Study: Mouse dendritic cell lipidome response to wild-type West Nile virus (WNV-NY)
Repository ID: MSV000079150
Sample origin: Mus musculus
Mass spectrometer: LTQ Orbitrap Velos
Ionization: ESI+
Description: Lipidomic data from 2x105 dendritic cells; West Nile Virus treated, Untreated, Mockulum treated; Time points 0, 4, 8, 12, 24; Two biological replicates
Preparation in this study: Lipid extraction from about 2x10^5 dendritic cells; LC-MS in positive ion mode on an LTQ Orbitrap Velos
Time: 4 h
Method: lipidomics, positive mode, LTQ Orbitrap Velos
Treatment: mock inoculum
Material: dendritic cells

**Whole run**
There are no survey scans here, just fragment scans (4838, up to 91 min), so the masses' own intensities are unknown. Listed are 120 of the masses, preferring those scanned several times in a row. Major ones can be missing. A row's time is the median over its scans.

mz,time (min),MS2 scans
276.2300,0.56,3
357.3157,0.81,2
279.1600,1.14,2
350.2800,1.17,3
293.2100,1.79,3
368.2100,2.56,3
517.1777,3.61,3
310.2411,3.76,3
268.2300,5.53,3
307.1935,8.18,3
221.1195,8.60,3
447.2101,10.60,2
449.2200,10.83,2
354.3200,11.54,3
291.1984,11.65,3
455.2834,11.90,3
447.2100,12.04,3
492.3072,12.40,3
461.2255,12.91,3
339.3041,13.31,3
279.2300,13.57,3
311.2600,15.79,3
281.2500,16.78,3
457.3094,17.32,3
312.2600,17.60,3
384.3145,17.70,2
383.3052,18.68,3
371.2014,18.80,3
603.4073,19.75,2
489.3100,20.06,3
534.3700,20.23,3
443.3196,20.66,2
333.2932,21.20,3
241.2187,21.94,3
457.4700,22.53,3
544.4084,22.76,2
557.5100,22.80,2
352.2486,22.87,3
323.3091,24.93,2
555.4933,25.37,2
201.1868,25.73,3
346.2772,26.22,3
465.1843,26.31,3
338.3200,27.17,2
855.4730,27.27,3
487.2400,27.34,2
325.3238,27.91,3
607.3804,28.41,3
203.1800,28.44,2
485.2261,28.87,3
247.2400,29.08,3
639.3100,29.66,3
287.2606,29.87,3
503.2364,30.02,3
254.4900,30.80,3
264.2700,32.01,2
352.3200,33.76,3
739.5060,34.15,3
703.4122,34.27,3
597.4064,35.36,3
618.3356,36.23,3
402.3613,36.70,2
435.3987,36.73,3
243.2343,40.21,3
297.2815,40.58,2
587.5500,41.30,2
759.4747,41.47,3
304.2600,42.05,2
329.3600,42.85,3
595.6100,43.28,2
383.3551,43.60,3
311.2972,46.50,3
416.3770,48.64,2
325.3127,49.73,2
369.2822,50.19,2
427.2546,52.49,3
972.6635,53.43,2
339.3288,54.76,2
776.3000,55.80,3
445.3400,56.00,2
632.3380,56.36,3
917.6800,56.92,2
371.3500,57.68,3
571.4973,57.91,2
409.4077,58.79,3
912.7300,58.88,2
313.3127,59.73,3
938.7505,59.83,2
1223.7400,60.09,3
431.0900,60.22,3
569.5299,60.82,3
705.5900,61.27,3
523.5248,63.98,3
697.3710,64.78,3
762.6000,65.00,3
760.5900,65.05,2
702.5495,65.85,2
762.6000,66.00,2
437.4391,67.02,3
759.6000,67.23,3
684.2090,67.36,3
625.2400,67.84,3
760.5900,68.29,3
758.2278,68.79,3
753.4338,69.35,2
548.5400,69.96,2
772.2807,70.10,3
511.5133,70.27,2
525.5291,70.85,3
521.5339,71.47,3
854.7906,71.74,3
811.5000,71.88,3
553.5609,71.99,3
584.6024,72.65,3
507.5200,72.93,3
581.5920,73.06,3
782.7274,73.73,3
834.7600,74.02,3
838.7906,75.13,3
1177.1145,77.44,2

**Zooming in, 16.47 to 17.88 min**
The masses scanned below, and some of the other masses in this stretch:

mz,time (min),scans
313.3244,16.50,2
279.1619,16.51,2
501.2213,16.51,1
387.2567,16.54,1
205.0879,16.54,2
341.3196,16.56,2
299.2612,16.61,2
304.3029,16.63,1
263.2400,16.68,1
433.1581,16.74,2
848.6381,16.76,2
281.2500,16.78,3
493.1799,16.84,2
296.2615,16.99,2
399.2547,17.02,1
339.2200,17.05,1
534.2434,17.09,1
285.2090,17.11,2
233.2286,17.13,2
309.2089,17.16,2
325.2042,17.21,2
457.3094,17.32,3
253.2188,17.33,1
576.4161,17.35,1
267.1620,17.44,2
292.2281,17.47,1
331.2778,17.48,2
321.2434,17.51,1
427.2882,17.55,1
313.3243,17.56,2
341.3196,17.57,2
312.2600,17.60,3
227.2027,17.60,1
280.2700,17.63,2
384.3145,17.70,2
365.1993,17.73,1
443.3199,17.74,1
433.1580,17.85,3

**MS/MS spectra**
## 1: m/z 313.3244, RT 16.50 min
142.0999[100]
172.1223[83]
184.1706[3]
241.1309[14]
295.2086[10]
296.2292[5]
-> Ion formula C19H41N2O+; adduct and structure open. This scan alone may not settle the call. Some main peaks are unassigned, so the spectrum may be mixed.

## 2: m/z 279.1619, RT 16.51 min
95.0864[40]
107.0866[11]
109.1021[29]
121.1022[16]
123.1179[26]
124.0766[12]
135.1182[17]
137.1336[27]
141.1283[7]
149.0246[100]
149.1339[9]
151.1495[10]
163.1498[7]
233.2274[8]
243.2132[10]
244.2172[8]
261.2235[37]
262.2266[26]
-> Ion C16H23O4+, likely [M+H]+ of C16H22O4; structure open. (p = 0.95). Likely class: Benzene and substituted derivatives.
Peak assignments: 95.0864: C7H11+; 107.0866: C8H11+; 109.1021: C8H13+; 121.1022: C9H13+; 123.1179: C9H15+; 135.1182: C10H15+; 137.1336: C10H17+; 141.1283: C9H17O+; 149.0246: C8H5O3+; 149.1339: C11H17+; 151.1495: C11H19+; 163.1498: C12H19+

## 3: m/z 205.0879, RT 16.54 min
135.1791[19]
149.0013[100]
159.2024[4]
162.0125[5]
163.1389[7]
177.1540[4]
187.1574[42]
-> Tentative composition C12H13O3+. This scan alone may not settle the call. Some main peaks are unassigned, so the spectrum may be mixed.

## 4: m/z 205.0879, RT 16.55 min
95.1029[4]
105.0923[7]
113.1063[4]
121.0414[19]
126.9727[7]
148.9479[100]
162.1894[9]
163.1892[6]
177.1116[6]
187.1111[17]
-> Tentative composition C12H13O3+. This scan alone may not settle the call. Some main peaks are unassigned, so the spectrum may be mixed.

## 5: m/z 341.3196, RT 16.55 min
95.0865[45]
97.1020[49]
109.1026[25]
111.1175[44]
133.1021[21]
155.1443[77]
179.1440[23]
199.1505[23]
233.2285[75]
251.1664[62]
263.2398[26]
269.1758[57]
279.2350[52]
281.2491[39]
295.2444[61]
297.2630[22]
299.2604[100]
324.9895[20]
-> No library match. No formula scored well. Fragments with one fitting formula: 133.1021 C10H13+, 111.1175 C8H15+, 109.1026 C8H13+, 97.1020 C7H13+, 95.0865 C7H11+.

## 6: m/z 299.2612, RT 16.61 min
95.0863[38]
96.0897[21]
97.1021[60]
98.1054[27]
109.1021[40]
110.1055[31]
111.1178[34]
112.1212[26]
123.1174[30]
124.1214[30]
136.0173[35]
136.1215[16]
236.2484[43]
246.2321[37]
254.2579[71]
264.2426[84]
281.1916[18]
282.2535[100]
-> Tentative composition C18H35O3+. Another ion of the same compound would help confirm this.

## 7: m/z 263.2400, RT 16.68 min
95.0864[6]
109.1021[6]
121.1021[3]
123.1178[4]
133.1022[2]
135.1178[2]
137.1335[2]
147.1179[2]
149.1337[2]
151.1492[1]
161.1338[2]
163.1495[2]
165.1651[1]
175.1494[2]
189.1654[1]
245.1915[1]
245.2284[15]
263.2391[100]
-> Probably FA 18:2, C18H32O2, as [M+H-H2O]+. (p = 0.71).
Peak assignments: 95.0864: C7H11+; 109.1021: C8H13+; 121.1021: C9H13+; 123.1178: C9H15+; 133.1022: C10H13+; 135.1178: C10H15+; 137.1335: C10H17+; 147.1179: C11H15+; 149.1337: C11H17+; 151.1492: C11H19+; 161.1338: C12H17+; 163.1495: C12H19+; 165.1651: C12H21+; 175.1494: C13H19+; 189.1654: C14H21+; 245.2284: C18H29+; 263.2391: C18H31O+ precursor

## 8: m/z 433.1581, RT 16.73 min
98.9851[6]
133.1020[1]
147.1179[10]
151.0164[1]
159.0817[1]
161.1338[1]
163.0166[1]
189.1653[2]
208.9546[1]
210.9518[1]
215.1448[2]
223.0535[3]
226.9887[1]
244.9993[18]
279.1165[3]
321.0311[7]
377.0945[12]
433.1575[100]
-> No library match. Candidate ion formulas, none certain: C19H31O7P2+ 0.40; C24H27NaO4P+ 0.10. Precursor loses C4H8 to 377.0945. Fragments with one fitting formula: 161.1338 C12H17+, 147.1179 C11H15+.

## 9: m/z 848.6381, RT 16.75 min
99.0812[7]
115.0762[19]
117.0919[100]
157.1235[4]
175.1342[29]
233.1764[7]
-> Likely CC(O)COC(C)COC(C)COC(C)COC(C)COC(C)COC(C)COC(C)COC(C)COC(C)COC(C)COC(C)COC(C)COC(C)CO (C42H86O15, [M+NH4]+). (p = 0.77). Likely class: Organooxygen compounds.
Candidates for C42H86O15 [M+NH4]+, with the chance of each: CC(O)COC(C)COC(C)COC(C)COC(C)COC(C)COC(C)COC(C)COC(C)COC(C)COC(C)COC(C)COC(C)COC(C)CO, p=0.77; not listed, p=0.23
Peak assignments: 99.0812: C6H11O+; 115.0762: C6H11O2+; 117.0919: C6H13O2+; 157.1235: C9H17O2+; 175.1342: C9H19O3+; 233.1764: C12H25O4+

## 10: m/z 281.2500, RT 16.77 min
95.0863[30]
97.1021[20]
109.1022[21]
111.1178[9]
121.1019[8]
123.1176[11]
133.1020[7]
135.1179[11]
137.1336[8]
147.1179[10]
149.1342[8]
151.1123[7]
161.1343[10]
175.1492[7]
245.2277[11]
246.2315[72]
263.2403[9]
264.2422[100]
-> Ion formula C18H33O2+; adduct and structure open.

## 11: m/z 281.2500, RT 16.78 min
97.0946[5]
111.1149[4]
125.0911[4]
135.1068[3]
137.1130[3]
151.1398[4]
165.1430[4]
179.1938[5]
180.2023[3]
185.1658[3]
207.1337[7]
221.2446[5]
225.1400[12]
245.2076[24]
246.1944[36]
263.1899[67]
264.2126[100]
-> Ion formula C18H33O2+; adduct and structure open. This scan alone may not settle the call. Some main peaks are unassigned, so the spectrum may be mixed.

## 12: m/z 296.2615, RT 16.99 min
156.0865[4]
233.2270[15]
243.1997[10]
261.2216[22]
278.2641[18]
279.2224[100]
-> Ion formula C18H34NO2+; adduct and structure open. This scan alone may not settle the call. Some main peaks are unassigned, so the spectrum may be mixed.

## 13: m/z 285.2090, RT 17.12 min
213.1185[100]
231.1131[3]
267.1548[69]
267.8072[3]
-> Tentative composition C16H29O4+. This scan alone may not settle the call. Some main peaks are unassigned, so the spectrum may be mixed.

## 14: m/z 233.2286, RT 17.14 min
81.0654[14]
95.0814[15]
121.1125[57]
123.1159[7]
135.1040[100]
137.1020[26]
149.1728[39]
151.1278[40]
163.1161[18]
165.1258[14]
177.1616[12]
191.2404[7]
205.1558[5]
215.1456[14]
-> Ion formula C17H29+; adduct and structure open. This scan alone may not settle the call. Some main peaks are unassigned, so the spectrum may be mixed.

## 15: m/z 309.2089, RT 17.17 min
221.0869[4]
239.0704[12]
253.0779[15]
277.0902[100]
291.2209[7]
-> Ion formula C18H29O4+; adduct and structure open. This scan alone may not settle the call. Some main peaks are unassigned, so the spectrum may be mixed.

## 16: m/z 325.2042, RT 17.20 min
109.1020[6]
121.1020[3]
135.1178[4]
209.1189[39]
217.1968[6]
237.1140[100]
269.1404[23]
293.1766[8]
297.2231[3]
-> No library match. Candidate ion formulas, none certain: C18H29O5+ 0.81. If C18H29O5+: peaks explained: 293.1766 C17H25O4+, 269.1404 C14H21O5+, 237.1140 C13H17O4+, 217.1968 C16H25+, 209.1189 C12H17O3+, 109.1020 C8H13+. Precursor loses C4H8 to 269.1404.

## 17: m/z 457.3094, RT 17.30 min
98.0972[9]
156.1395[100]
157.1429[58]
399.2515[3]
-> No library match. No formula scored well. Fragments with one fitting formula: 156.1395 C9H18NO+, 98.0972 C6H12N+.

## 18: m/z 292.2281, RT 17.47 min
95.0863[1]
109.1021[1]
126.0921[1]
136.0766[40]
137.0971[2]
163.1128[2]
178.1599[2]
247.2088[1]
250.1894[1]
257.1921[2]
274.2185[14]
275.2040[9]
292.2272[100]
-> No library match. No formula scored well. Fragments with one fitting formula: 137.0971 C9H13O+, 136.0766 C8H10NO+.

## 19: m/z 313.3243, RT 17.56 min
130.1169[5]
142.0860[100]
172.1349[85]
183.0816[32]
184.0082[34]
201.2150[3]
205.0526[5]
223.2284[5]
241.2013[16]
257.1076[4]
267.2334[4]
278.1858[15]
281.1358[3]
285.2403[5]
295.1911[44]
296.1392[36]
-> Ion formula C19H41N2O+; adduct and structure open. This scan alone may not settle the call. Some main peaks are unassigned, so the spectrum may be mixed.

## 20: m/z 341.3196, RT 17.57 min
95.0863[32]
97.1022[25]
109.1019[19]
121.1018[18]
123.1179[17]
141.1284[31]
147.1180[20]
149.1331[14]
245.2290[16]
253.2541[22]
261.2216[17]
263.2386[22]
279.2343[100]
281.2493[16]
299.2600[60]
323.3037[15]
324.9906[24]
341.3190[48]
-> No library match. No formula scored well. Fragments with one fitting formula: 149.1331 C11H17+, 147.1180 C11H15+, 141.1284 C9H17O+, 123.1179 C9H15+, 121.1018 C9H13+, 109.1019 C8H13+, 97.1022 C7H13+, 95.0863 C7H11+.

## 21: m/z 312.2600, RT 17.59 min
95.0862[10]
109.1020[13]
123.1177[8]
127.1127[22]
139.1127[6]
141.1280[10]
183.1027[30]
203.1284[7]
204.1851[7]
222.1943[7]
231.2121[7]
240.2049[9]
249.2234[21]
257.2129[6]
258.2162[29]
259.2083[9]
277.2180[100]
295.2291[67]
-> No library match. No formula scored well. Fragments with one fitting formula: 109.1020 C8H13+, 95.0862 C7H11+.

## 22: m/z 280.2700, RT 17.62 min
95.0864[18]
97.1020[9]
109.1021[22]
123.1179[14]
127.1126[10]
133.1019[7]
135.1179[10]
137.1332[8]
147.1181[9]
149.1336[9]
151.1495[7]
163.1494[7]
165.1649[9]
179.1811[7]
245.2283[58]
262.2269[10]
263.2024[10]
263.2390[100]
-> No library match. No formula scored well.

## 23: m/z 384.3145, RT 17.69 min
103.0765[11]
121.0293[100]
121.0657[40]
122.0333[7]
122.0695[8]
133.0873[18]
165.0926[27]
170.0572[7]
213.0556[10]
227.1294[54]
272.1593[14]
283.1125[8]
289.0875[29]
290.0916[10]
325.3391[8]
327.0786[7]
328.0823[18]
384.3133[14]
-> Tentative composition C22H42NO4+. (p = 0.51).
Peak assignments: 103.0765: C5H11O2+; 121.0293: C7H5O2+; 121.0657: C8H9O+; 165.0926: C10H13O2+; 227.1294: C12H19O4+; 384.3133: C22H42NO4+ precursor

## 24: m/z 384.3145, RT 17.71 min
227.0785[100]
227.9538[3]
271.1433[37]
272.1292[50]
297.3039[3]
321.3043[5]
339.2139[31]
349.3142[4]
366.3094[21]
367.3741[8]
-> Tentative composition C22H42NO4+. This scan alone may not settle the call. Some main peaks are unassigned, so the spectrum may be mixed.

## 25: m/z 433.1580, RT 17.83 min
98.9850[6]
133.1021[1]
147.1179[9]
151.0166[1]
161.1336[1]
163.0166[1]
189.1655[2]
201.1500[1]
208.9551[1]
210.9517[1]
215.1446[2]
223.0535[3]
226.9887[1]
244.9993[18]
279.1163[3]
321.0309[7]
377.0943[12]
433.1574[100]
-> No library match. Candidate ion formulas, none certain: C19H31O7P2+ 0.42; C24H27NaO4P+ 0.15. Precursor loses C4H8 to 377.0943. Fragments with one fitting formula: 161.1336 C12H17+, 147.1179 C11H15+.

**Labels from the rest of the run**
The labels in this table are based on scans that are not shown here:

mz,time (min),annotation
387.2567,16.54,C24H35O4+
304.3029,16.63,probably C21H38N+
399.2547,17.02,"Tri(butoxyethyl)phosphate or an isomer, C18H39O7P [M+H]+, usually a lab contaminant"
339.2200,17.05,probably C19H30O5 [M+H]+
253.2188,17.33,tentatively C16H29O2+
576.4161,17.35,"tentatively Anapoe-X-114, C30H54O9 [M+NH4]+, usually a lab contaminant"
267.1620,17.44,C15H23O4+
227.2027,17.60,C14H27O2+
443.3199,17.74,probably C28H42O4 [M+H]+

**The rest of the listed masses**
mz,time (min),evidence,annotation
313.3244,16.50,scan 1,probably C19H41N2O+ (the spectrum may be mixed)
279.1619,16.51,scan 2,probably C16H22O4 [M+H]+
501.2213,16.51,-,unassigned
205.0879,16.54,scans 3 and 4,tentatively C12H13O3+ (the spectrum may be mixed)
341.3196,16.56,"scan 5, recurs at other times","unassigned (perhaps background, or a peak's tail)"
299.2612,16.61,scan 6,tentatively C18H35O3+
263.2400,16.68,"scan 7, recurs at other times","likely FA 18:2, C18H32O2 [M+H-H2O]+ (perhaps background, or a peak's tail)"
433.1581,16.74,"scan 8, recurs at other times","unassigned (perhaps background, or a peak's tail)"
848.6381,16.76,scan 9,"likely CC(O)COC(C)COC(C)COC(C)COC(C)COC(C)COC(C)COC(C)COC(C)COC(C)COC(C)COC(C)COC(C)COC(C)CO, C42H86O15 [M+NH4]+, usually a lab contaminant"
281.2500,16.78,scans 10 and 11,probably C18H33O2+
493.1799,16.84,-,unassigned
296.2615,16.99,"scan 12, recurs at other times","probably C18H34NO2+ (the spectrum may be mixed) (perhaps background, or a peak's tail)"
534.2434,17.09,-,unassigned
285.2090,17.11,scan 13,tentatively C16H29O4+ (the spectrum may be mixed)
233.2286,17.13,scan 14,probably C17H29+ (the spectrum may be mixed)
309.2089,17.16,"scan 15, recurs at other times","probably C18H29O4+ (the spectrum may be mixed) (perhaps background, or a peak's tail)"
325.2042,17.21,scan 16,unassigned
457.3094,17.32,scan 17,unassigned
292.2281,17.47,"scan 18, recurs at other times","unassigned (perhaps background, or a peak's tail)"
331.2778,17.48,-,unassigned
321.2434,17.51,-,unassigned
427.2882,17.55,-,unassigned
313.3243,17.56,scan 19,probably C19H41N2O+ (the spectrum may be mixed)
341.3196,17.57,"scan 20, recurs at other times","unassigned (perhaps background, or a peak's tail)"
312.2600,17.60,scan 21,unassigned
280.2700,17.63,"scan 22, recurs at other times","unassigned (perhaps background, or a peak's tail)"
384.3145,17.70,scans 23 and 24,tentatively C22H42NO4+
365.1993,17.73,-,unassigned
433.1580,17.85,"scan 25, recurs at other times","unassigned (perhaps background, or a peak's tail)"